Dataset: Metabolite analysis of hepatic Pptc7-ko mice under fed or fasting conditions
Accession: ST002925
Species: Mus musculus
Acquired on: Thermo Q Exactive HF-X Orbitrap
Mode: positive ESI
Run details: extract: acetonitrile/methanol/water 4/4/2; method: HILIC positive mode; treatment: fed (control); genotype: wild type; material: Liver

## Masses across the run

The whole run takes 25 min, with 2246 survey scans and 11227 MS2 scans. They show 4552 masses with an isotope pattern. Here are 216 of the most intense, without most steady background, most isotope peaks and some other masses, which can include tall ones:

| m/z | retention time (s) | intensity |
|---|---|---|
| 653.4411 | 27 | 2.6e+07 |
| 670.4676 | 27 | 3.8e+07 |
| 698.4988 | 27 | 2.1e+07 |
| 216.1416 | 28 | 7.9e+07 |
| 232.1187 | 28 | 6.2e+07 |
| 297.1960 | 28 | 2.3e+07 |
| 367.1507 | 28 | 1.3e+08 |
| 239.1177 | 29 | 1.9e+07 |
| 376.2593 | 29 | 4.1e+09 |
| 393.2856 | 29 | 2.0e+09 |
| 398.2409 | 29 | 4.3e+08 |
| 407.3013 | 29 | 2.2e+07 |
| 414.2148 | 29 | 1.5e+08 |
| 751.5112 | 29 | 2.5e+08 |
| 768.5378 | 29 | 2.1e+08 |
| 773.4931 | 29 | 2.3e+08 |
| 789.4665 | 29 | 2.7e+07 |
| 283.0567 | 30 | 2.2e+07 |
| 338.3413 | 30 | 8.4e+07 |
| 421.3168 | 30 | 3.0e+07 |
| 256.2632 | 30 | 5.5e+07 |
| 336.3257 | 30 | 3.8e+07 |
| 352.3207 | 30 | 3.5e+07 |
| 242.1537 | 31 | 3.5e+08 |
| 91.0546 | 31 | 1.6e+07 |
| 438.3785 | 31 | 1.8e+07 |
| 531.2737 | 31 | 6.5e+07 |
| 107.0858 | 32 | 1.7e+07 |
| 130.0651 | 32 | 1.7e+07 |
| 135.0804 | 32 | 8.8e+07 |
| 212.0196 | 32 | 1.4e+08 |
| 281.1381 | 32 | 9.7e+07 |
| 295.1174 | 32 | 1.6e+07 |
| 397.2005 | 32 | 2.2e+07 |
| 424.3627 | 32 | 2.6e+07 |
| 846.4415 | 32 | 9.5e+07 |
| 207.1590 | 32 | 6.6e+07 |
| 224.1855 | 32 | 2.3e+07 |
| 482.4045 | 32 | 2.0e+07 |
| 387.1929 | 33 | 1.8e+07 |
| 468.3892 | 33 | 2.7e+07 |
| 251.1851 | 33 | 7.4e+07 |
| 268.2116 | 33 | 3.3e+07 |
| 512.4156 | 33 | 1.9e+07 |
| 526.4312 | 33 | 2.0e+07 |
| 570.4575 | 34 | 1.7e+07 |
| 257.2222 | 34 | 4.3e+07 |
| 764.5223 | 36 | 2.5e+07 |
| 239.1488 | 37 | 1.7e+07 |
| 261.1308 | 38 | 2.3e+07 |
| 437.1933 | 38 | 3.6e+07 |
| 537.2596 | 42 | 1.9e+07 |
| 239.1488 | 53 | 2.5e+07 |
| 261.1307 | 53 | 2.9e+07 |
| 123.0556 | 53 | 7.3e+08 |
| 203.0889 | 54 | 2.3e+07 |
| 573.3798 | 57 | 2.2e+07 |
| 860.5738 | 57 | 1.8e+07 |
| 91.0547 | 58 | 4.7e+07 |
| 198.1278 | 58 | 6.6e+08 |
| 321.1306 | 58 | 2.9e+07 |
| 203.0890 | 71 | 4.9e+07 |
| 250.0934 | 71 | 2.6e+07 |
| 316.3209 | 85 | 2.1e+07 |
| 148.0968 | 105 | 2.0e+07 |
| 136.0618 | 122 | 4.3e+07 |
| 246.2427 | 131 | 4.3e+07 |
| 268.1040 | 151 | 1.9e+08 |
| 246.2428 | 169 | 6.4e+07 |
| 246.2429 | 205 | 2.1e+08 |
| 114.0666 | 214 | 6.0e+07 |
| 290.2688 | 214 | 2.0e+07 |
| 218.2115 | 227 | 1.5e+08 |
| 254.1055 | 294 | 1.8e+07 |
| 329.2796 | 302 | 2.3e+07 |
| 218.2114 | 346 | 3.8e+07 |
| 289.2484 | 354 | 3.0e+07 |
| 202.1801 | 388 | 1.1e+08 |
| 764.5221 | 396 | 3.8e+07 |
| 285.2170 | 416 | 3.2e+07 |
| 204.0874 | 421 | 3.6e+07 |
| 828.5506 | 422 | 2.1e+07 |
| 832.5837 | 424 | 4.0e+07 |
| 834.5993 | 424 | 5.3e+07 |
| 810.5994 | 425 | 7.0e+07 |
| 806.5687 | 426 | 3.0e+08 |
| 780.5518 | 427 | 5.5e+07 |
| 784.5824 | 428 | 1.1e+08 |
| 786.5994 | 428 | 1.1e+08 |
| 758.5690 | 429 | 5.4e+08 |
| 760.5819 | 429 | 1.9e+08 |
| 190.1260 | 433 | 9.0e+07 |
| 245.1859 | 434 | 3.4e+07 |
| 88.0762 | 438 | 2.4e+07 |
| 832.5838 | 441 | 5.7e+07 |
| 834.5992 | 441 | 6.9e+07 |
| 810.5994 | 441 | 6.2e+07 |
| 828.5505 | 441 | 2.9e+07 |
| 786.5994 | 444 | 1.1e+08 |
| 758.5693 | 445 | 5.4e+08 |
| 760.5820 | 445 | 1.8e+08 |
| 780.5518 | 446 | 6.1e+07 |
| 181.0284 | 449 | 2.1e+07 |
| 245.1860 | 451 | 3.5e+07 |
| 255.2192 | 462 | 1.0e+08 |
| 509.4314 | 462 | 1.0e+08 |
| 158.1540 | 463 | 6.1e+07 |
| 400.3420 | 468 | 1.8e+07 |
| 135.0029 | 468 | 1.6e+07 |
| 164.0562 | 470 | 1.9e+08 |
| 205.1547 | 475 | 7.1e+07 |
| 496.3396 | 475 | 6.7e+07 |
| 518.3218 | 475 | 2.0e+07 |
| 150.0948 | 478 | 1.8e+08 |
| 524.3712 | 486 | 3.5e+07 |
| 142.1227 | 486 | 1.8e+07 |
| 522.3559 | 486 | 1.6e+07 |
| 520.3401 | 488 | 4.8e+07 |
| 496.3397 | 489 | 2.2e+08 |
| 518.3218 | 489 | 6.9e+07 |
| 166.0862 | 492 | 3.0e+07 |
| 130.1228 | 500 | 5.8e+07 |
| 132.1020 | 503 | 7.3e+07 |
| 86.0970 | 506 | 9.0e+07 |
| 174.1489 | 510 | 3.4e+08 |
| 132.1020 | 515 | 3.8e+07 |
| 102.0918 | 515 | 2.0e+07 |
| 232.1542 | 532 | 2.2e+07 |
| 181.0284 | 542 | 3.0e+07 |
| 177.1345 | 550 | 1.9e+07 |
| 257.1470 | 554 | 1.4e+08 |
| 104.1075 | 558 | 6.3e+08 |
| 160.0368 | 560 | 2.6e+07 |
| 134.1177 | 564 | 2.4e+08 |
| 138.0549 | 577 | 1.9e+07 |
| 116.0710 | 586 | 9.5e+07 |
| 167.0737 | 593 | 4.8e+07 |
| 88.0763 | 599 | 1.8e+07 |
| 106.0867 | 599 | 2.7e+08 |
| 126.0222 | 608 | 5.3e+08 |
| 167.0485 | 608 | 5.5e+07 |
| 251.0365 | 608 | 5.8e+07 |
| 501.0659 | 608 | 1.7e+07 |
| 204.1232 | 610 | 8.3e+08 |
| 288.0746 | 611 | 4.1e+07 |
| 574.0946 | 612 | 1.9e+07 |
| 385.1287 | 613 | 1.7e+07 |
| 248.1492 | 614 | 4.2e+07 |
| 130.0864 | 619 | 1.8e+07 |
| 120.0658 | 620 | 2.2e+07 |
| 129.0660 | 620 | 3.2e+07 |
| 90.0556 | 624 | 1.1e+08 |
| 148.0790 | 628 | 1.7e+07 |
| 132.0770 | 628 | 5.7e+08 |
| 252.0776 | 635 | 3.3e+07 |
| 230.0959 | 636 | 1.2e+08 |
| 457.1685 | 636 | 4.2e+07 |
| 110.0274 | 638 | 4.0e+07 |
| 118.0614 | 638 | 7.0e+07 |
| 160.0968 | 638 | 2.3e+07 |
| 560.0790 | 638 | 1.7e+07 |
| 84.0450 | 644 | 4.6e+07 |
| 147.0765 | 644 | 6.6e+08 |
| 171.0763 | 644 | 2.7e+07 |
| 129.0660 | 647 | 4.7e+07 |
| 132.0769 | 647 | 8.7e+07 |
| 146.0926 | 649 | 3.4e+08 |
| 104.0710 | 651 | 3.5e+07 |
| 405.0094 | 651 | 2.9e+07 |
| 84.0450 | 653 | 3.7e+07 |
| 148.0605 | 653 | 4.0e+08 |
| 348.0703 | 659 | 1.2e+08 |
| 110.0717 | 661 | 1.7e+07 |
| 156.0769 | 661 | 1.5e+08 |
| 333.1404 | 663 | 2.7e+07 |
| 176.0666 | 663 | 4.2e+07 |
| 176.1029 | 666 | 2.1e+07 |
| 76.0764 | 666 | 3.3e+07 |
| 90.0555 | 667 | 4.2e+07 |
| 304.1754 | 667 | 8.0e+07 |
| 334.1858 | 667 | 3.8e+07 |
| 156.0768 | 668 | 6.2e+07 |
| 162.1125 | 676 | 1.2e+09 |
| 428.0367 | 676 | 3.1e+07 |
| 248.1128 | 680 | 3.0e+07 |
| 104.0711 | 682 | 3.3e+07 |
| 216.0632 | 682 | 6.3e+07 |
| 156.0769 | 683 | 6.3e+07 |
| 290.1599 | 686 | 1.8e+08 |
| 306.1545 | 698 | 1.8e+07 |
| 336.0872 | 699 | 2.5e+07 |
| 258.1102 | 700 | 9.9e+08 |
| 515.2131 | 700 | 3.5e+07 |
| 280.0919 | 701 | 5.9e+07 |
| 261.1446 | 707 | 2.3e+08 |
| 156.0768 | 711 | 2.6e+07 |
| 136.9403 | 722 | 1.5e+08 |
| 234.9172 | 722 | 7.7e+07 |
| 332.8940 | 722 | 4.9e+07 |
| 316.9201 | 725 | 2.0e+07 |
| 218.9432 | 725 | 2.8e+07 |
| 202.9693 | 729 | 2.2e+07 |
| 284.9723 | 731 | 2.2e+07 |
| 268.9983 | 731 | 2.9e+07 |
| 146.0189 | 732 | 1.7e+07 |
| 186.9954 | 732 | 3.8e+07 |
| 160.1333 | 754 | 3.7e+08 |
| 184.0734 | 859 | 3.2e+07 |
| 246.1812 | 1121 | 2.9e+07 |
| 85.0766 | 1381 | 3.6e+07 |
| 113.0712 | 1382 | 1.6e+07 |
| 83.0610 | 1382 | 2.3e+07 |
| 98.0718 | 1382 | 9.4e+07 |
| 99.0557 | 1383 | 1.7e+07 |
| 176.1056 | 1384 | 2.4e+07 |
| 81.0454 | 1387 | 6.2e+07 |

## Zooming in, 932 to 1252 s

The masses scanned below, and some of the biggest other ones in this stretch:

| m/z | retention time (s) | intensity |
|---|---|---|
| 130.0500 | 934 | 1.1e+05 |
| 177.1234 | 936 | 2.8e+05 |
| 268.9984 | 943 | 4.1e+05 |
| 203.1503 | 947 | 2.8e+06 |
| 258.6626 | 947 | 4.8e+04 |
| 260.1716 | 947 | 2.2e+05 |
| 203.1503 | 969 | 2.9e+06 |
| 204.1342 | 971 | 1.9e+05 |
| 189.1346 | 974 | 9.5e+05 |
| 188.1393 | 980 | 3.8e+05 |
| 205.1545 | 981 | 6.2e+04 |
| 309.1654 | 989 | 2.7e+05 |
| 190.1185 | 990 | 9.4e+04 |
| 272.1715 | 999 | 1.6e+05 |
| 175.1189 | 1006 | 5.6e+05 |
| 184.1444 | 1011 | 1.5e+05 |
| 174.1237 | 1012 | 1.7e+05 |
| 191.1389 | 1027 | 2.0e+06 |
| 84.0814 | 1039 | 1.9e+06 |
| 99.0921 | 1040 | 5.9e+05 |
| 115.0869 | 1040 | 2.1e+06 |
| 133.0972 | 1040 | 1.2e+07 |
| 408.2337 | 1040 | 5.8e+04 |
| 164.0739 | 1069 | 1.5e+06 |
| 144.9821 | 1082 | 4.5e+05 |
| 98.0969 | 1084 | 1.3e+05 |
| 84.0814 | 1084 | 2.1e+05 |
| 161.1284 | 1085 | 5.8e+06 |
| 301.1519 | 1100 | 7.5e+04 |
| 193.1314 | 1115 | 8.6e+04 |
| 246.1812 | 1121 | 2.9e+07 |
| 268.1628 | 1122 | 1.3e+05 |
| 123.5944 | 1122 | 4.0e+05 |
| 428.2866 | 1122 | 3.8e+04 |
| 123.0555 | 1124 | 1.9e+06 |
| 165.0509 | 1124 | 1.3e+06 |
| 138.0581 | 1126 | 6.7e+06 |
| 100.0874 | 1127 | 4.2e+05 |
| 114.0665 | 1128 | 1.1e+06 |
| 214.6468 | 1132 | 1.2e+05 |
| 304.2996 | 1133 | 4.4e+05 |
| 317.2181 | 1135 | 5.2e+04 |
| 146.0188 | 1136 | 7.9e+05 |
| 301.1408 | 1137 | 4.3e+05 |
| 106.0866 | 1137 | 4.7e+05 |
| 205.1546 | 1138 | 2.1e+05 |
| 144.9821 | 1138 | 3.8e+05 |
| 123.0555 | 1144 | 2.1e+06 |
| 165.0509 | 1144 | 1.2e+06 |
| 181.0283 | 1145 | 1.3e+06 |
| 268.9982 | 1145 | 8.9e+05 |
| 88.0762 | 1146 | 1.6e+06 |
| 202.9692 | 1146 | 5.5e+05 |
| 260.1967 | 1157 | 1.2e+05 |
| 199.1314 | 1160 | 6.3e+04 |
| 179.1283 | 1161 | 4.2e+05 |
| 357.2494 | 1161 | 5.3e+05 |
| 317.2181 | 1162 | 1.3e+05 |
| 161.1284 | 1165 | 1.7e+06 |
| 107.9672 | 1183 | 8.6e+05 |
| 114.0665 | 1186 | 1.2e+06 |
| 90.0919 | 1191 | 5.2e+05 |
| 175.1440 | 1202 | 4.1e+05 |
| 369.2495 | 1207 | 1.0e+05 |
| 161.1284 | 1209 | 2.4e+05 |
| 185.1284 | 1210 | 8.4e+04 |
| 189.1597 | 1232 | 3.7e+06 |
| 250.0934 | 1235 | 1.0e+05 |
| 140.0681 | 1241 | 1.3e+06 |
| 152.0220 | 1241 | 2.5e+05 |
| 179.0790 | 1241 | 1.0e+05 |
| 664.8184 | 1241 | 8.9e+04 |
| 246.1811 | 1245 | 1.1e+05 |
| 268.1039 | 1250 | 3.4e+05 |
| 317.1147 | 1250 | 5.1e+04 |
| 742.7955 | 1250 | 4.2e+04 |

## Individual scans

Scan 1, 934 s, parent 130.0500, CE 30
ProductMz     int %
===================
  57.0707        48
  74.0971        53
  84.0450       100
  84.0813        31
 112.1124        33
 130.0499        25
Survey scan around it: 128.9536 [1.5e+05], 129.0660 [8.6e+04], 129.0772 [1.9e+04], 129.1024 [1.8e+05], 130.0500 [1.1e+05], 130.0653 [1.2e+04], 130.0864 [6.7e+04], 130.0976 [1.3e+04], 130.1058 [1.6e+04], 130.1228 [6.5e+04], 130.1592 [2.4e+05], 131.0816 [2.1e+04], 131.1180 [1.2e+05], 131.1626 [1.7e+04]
Likely formula C5H7NO3 ([M+H]+, ion C5H8NO3+). The spectrum may be mixed.

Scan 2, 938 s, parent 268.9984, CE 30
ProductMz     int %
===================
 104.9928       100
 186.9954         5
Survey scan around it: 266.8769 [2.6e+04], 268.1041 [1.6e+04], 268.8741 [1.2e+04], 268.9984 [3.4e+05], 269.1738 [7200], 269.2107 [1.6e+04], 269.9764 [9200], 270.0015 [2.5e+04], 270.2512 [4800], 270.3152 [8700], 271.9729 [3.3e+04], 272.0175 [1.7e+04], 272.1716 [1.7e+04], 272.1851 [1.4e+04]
Reads as salt cluster ion (C6H9O6Na4+). Estimated probability 0.97.

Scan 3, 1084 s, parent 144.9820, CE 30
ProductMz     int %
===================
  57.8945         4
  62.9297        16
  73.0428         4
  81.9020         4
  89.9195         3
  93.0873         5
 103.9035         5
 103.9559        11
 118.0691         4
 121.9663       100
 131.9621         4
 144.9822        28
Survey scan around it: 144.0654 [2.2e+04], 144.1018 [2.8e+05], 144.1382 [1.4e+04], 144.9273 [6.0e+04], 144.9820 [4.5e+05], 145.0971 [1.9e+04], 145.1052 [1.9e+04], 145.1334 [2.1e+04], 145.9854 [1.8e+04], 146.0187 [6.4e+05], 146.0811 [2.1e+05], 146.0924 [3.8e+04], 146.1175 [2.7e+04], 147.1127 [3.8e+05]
Reads as inorganic or metal-containing ion. Estimated probability 0.80.

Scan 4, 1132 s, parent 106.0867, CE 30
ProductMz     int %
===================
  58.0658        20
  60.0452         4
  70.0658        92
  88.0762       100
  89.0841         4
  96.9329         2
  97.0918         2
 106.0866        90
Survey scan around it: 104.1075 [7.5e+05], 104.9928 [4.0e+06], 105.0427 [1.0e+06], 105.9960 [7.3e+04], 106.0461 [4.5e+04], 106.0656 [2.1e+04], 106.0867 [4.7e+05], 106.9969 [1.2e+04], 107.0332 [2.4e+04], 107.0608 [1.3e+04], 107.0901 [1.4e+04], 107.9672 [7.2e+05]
Tentatively Diethanolamine, OCCNCCO (C4H11NO2, [M+H]+). Estimated probability 0.61.
Chance of each structure for C4H11NO2 [M+H]+:
Diethanolamine, OCCNCCO, p=61%
none of these, p=39%
Peak formulas, by exact mass:
m/z 58.0658 C3H8N+ (loss of CH4O2)
m/z 70.0658 C4H8N+ (loss of 2 H2O)
m/z 88.0762 C4H10NO+ (loss of H2O)
m/z 106.0866 C4H12NO2+ precursor

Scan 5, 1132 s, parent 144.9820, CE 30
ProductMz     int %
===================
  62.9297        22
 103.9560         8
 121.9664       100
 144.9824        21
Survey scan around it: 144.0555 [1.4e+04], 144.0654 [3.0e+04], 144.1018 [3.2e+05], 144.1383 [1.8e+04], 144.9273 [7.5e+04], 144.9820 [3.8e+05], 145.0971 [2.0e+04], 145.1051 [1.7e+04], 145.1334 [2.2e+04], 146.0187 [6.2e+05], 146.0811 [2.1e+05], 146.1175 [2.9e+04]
Reads as inorganic or metal-containing ion. Estimated probability 0.80.

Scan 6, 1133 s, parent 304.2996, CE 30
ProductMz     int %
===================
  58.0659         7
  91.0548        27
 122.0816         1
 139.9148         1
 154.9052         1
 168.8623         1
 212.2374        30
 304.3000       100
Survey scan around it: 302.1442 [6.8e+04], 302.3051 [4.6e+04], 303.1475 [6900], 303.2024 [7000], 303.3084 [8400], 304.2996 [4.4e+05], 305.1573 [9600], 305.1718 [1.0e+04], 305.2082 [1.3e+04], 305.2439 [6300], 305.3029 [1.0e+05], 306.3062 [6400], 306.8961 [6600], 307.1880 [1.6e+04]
[M]+ of C21H38N; a weak lead is Benzododecinium, CCCCCCCCCCCC[N+](C)(C)Cc1ccccc1 or something close to it. Estimated probability 0.52. Class: Benzene and substituted derivatives.
Peak formulas, by exact mass:
m/z 58.0659 C3H8N+
m/z 91.0548 C7H7+
m/z 212.2374 C14H30N+ (loss of C7H8)
m/z 304.3000 C21H38N+ precursor

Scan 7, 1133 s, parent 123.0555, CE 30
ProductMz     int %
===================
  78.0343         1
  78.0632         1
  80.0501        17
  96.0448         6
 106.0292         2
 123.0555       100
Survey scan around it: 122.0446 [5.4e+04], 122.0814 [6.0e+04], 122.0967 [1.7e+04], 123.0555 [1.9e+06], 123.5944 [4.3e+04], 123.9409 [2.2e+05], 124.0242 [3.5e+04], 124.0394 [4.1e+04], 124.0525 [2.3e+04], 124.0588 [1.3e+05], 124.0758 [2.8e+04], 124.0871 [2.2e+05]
Likely Nicotinamide, NC(=O)c1cccnc1 (C6H6N2O, [M+H]+). Estimated probability 0.73. Class: Pyridines and derivatives.
Chance of each structure for C6H6N2O [M+H]+:
Nicotinamide, NC(=O)c1cccnc1, p=73%
none of these, p=27%
Peak formulas, by exact mass:
m/z 78.0343 C5H4N+ (loss of CH3NO)
m/z 80.0501 C5H6N+ (loss of HNCO)
m/z 96.0448 C5H6NO+ (loss of HCN)
m/z 106.0292 C6H4NO+ (loss of NH3)
m/z 123.0555 C6H7N2O+ precursor

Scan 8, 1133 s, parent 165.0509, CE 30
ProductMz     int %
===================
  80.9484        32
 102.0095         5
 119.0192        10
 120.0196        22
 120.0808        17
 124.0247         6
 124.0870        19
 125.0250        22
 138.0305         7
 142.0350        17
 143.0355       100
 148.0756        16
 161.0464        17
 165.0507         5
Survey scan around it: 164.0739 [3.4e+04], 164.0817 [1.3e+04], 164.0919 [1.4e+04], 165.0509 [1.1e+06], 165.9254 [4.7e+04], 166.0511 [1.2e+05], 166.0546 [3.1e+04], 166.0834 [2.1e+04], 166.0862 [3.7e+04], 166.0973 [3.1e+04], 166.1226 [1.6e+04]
Reads as magnesium adduct ion (MgC6H9N2O2+). A better scan would help confirm this. Estimated probability 0.92.

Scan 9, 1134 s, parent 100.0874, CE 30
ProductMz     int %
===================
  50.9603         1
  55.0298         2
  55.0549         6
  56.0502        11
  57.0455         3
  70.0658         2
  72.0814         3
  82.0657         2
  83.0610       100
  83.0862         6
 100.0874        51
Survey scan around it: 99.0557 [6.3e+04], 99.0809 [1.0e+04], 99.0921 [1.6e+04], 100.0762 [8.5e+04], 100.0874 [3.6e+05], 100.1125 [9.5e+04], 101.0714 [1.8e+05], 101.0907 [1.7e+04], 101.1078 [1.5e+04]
Likely formula C4H9N3 ([M+H]+, ion C4H10N3+). Estimated probability 0.80.
Peak formulas, by exact mass:
m/z 56.0502 C3H6N+ (loss of CH4N2)
m/z 83.0610 C4H7N2+ (loss of NH3)
m/z 100.0874 C4H10N3+ precursor

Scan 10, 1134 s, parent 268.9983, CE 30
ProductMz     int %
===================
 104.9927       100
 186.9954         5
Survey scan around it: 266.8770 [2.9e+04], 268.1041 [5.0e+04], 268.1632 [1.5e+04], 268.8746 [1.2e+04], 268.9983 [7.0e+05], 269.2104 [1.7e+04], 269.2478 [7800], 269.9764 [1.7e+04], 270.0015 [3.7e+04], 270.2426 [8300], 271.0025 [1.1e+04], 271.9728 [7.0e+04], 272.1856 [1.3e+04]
Reads as salt cluster ion (C6H9O6Na4+). Estimated probability 0.97.

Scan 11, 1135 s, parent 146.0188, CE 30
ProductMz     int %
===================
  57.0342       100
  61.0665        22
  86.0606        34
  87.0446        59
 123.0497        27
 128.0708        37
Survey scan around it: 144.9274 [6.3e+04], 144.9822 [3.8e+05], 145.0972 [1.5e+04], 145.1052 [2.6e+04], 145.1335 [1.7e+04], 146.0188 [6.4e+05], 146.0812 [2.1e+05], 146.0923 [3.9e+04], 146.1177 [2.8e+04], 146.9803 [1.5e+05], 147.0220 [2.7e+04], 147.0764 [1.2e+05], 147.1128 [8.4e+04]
No confident match or formula.

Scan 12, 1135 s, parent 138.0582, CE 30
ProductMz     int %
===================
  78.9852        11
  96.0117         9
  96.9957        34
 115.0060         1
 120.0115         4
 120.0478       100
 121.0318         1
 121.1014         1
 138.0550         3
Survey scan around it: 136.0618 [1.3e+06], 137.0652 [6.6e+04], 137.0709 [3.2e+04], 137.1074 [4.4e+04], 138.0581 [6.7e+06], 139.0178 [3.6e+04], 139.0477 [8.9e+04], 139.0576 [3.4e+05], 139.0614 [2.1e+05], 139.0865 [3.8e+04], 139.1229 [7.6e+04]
Neutral losses: H2O to 120.0478, C3H9N to 78.9852.

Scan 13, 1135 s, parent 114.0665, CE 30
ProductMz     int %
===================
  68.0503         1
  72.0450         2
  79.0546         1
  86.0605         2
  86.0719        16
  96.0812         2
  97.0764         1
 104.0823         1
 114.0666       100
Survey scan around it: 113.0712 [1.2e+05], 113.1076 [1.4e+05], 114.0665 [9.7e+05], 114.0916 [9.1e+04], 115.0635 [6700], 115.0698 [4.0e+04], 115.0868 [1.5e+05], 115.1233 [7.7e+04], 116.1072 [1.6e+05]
[M+H]+ of C4H7N3O; a weak lead is Creatinine, CN1CC(=O)NC1=N or something close to it. Estimated probability 0.53. Class: Carboxylic acids and derivatives.
Chance of each structure:
Creatinine, CN1CC(=O)NC1=N as [M+H]+, p=38%
Creatine, CN(CC(=O)O)C(=N)N as [M+H-H2O]+, p=7%
none of these, p=55%
Peak formulas, by exact mass:
m/z 72.0450 C3H6NO+ (loss of CH2N2)
m/z 86.0719 C3H8N3+ (loss of CO)
m/z 114.0666 C4H8N3O+ precursor

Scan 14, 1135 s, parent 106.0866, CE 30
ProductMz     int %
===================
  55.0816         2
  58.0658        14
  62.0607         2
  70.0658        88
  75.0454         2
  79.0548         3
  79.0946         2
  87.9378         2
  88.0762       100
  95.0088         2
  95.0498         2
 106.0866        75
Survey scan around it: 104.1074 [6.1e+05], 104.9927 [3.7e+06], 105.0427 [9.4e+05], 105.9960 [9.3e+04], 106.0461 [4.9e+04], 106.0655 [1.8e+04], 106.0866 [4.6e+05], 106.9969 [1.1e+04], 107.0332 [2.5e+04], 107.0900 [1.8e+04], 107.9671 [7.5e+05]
Likely Diethanolamine, OCCNCCO (C4H11NO2, [M+H]+). Estimated probability 0.71. Class: Organonitrogen compounds.
Chance of each structure for C4H11NO2 [M+H]+:
Diethanolamine, OCCNCCO, p=71%
none of these, p=29%
Peak formulas, by exact mass:
m/z 58.0658 C3H8N+ (loss of CH4O2)
m/z 70.0658 C4H8N+ (loss of 2 H2O)
m/z 88.0762 C4H10NO+ (loss of H2O)
m/z 106.0866 C4H12NO2+ precursor

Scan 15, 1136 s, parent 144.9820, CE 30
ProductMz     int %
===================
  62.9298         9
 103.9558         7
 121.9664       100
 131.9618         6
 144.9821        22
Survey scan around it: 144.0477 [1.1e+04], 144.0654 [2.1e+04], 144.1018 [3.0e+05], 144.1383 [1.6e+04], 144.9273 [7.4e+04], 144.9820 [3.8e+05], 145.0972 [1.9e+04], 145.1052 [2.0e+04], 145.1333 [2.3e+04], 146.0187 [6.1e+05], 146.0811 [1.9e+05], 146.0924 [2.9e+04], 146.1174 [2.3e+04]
Reads as inorganic or metal-containing ion. Estimated probability 0.80.

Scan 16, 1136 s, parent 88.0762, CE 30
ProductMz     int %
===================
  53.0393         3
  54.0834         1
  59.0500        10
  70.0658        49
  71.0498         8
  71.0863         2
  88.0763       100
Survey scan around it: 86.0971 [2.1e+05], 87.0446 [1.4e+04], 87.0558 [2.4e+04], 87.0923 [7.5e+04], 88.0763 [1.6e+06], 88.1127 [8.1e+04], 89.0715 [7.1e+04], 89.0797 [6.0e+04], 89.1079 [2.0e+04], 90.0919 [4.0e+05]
Likely formula C4H9NO ([M+H]+, ion C4H10NO+). Estimated probability 0.87.
Chance of each structure for C4H9NO [M+H]+:
3-aminobut-3-en-2-ol, C=C(N)C(C)O, p=12%
1-aminobut-3-en-1-ol, C=CCC(N)O, p=4%
2-methylazetidin-2-ol, CC1(O)CCN1, p=4%
none of these, p=80%
Peak formulas, by exact mass:
m/z 53.0393 C4H5+ (loss of H2O + NH3)
m/z 59.0500 C3H7O+ (loss of CH3N)
m/z 70.0658 C4H8N+ (loss of H2O)
m/z 71.0498 C4H7O+ (loss of NH3)
m/z 88.0763 C4H10NO+ precursor

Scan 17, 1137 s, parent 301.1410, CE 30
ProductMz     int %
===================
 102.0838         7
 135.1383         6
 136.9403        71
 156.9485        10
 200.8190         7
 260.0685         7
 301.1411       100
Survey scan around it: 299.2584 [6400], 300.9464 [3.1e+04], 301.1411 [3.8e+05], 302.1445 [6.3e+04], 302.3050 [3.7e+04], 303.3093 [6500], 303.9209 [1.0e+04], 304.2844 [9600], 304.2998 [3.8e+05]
Tentative composition C16H22NaO4+.

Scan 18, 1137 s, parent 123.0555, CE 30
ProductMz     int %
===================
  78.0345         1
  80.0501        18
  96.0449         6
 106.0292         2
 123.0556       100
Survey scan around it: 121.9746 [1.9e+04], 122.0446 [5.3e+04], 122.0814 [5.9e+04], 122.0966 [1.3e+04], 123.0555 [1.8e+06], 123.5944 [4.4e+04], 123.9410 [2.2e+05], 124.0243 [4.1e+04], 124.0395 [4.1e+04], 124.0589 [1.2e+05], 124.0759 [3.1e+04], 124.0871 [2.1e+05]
Tentatively Nicotinamide, NC(=O)c1cccnc1 (C6H6N2O, [M+H]+). Estimated probability 0.64.
Chance of each structure for C6H6N2O [M+H]+:
Nicotinamide, NC(=O)c1cccnc1, p=64%
none of these, p=36%
Peak formulas, by exact mass:
m/z 80.0501 C5H6N+ (loss of HNCO)
m/z 96.0449 C5H6NO+ (loss of HCN)
m/z 106.0292 C6H4NO+ (loss of NH3)
m/z 123.0556 C6H7N2O+ precursor

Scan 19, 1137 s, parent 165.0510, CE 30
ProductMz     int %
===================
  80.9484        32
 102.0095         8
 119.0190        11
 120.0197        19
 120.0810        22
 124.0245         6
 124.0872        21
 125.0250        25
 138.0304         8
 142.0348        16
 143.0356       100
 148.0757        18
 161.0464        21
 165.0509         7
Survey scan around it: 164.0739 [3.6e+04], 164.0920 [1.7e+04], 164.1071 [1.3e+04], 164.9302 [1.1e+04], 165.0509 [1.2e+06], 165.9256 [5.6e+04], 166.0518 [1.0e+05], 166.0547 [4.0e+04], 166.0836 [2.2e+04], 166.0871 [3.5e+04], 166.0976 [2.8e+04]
Reads as magnesium adduct ion (MgC6H9N2O2+). A better scan would help confirm this. Estimated probability 0.92.

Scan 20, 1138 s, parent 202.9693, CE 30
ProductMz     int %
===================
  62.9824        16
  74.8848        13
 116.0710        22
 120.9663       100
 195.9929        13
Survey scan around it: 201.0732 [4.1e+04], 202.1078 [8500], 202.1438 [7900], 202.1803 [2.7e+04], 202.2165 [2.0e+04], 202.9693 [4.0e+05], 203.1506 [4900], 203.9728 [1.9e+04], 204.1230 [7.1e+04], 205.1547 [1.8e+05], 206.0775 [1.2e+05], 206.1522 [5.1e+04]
Reads as salt cluster ion (C4H6O4Na2K+). Estimated probability 0.95.

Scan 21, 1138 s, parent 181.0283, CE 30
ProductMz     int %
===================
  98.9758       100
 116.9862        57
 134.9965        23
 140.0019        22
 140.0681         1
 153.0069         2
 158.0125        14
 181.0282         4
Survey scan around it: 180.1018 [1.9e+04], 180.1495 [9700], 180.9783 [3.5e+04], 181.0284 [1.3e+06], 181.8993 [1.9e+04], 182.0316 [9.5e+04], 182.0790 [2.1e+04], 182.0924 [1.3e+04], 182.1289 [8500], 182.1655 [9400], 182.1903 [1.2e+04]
Reads as calcium adduct ion (CaC6H9N2O2+). Estimated probability 0.89.

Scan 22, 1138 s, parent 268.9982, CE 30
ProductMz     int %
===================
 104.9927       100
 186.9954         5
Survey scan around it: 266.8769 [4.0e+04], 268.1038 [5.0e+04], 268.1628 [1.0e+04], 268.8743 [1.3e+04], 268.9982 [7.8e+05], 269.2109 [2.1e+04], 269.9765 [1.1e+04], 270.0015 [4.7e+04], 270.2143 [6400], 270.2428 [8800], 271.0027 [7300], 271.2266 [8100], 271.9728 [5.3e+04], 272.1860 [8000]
Reads as salt cluster ion (C6H9O6Na4+). Estimated probability 0.97.

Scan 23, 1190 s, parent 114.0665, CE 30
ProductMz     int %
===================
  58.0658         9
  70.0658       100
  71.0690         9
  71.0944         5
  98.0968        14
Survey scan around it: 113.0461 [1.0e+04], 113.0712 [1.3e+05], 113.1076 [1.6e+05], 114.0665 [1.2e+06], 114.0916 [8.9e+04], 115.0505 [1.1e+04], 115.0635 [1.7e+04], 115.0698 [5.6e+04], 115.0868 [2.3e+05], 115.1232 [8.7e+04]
Likely formula C4H7N3O ([M+H]+, ion C4H8N3O+).

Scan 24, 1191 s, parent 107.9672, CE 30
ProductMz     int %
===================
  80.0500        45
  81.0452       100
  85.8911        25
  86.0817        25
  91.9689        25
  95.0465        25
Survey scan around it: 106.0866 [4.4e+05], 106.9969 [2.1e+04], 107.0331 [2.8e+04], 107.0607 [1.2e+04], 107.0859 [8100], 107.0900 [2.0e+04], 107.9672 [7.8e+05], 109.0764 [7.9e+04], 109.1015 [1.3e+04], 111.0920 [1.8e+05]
Unassigned.

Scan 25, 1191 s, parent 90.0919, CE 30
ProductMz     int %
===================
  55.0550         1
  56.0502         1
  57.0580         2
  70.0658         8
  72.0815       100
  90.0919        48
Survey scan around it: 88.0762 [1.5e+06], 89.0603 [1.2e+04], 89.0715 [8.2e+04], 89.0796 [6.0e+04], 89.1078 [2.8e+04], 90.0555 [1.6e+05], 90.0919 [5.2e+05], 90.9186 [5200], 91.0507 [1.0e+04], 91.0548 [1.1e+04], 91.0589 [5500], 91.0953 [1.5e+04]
Neutral losses: H2O to 72.0815. Low-mass fragments fit 72.0815 C4H10N+.

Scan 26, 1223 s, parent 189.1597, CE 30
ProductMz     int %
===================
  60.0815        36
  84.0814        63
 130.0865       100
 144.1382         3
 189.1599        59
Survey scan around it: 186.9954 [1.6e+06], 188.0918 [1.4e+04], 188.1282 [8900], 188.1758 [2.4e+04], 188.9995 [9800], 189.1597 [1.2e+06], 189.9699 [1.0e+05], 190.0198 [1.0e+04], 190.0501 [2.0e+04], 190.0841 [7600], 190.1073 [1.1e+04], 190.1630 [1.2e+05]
The ion is C9H21N2O2+. Estimated probability 1.00. Class: Carboxylic acids and derivatives.
Peak formulas, by exact mass:
m/z 60.0815 C3H10N+ (loss of C6H11NO2)
m/z 84.0814 C5H10N+ (loss of C4H11NO2)
m/z 130.0865 C6H12NO2+ (loss of C3H9N)
m/z 189.1599 C9H21N2O2+ precursor

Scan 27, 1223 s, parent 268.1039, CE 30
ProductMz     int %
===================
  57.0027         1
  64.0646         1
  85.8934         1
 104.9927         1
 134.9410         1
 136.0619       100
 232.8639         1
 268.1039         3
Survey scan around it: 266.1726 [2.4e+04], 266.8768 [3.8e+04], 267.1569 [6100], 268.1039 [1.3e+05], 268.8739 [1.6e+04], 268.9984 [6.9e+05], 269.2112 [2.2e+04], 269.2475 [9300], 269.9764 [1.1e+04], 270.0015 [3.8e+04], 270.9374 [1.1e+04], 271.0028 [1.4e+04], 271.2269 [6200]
The ion is C10H14N5O4+. Estimated probability 0.92.
Chance of each structure for C10H13N5O4 [M+H]+:
2-(hydroxymethyl)-5-(2-imino-1H-purin-9-yl)oxolane-3,4-diol, N=c1nc2c(c[nH]1)ncn2C1OC(CO)C(O)C1O, p=11%
Adenosine, Nc1ncnc2c1ncn2C1OC(CO)C(O)C1O, p=8%
Nc1nncc2c1ncn2C1OC(CO)C(O)C1O, p=5%
none of these, p=76%
Peak formulas, by exact mass:
m/z 136.0619 C5H6N5+ (loss of C5H8O4)
m/z 268.1039 C10H14N5O4+ precursor

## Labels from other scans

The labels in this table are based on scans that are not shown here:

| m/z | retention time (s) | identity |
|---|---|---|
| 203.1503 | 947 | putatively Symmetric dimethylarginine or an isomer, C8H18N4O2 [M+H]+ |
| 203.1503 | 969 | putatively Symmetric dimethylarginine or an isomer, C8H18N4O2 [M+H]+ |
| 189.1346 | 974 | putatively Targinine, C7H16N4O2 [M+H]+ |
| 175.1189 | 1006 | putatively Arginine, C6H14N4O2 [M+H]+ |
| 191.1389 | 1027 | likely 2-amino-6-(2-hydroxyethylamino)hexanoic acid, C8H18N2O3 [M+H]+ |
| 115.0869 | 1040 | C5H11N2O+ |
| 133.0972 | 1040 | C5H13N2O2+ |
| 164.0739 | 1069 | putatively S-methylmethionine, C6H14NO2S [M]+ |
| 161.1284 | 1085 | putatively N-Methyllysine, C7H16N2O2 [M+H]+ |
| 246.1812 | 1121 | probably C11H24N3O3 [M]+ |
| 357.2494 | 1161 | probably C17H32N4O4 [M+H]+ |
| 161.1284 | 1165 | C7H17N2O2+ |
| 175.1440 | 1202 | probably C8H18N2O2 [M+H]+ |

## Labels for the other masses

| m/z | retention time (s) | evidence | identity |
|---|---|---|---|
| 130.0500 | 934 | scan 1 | probably C5H7NO3 [M+H]+ (the spectrum may be mixed) |
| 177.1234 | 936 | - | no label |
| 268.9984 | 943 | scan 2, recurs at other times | probably a salt cluster ion (perhaps background, or a peak's tail) |
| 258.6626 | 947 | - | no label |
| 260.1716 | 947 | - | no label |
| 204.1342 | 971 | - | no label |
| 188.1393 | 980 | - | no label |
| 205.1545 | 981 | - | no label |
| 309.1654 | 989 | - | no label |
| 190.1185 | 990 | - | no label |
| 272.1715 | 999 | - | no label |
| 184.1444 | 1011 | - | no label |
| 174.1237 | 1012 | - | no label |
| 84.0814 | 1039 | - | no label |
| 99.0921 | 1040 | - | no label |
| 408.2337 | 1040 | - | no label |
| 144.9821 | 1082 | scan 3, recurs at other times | probably an inorganic or metal-containing ion (perhaps background, or a peak's tail) |
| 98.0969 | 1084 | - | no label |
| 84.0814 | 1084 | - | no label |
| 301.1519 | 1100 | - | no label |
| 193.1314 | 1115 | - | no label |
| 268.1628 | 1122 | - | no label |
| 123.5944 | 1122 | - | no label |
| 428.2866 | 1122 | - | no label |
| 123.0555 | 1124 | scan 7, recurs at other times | likely Nicotinamide, C6H6N2O [M+H]+ (perhaps background, or a peak's tail) |
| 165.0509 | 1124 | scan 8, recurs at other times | probably a magnesium adduct ion (perhaps background, or a peak's tail) |
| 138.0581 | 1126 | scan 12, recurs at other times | no label (perhaps background, or a peak's tail) |
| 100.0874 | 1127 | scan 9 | probably C4H9N3 [M+H]+ |
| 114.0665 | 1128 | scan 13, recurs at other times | tentatively Creatinine or an isomer, C4H7N3O [M+H]+ (perhaps background, or a peak's tail) |
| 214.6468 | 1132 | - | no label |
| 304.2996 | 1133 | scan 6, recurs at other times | tentatively Benzododecinium or an isomer, C21H38N [M]+, usually a lab contaminant (perhaps background, or a peak's tail) |
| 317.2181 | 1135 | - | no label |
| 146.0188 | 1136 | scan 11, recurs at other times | no label (perhaps background, or a peak's tail) |
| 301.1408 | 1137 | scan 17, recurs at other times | tentatively C16H22NaO4+ (perhaps background, or a peak's tail) |
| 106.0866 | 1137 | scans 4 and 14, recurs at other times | likely Diethanolamine, C4H11NO2 [M+H]+, usually a lab contaminant (perhaps background, or a peak's tail) |
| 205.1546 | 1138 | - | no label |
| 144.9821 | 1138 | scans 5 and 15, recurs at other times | probably an inorganic or metal-containing ion (perhaps background, or a peak's tail) |
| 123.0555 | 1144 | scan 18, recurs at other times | tentatively Nicotinamide, C6H6N2O [M+H]+ (perhaps background, or a peak's tail) |
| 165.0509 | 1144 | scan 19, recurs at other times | probably a magnesium adduct ion (perhaps background, or a peak's tail) |
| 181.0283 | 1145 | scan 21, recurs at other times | probably a calcium adduct ion (perhaps background, or a peak's tail) |
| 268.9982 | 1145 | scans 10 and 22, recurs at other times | probably a salt cluster ion (perhaps background, or a peak's tail) |
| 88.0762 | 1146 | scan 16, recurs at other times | probably C4H9NO [M+H]+ (perhaps background, or a peak's tail) |
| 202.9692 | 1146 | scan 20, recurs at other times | probably a salt cluster ion (perhaps background, or a peak's tail) |
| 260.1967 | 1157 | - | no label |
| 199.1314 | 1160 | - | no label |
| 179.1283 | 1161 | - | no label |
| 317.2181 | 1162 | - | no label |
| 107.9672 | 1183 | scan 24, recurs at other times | no label (perhaps background, or a peak's tail) |
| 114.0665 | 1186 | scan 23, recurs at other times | probably C4H7N3O [M+H]+ (perhaps background, or a peak's tail) |
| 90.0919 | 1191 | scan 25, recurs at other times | no label (perhaps background, or a peak's tail) |
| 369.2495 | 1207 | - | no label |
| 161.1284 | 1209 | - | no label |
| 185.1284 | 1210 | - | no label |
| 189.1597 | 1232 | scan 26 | C9H21N2O2+ |
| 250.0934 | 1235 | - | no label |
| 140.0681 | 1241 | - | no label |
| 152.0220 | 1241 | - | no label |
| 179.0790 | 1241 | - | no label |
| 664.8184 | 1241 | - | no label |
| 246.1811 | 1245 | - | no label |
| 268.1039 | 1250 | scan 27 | C10H14N5O4+ |
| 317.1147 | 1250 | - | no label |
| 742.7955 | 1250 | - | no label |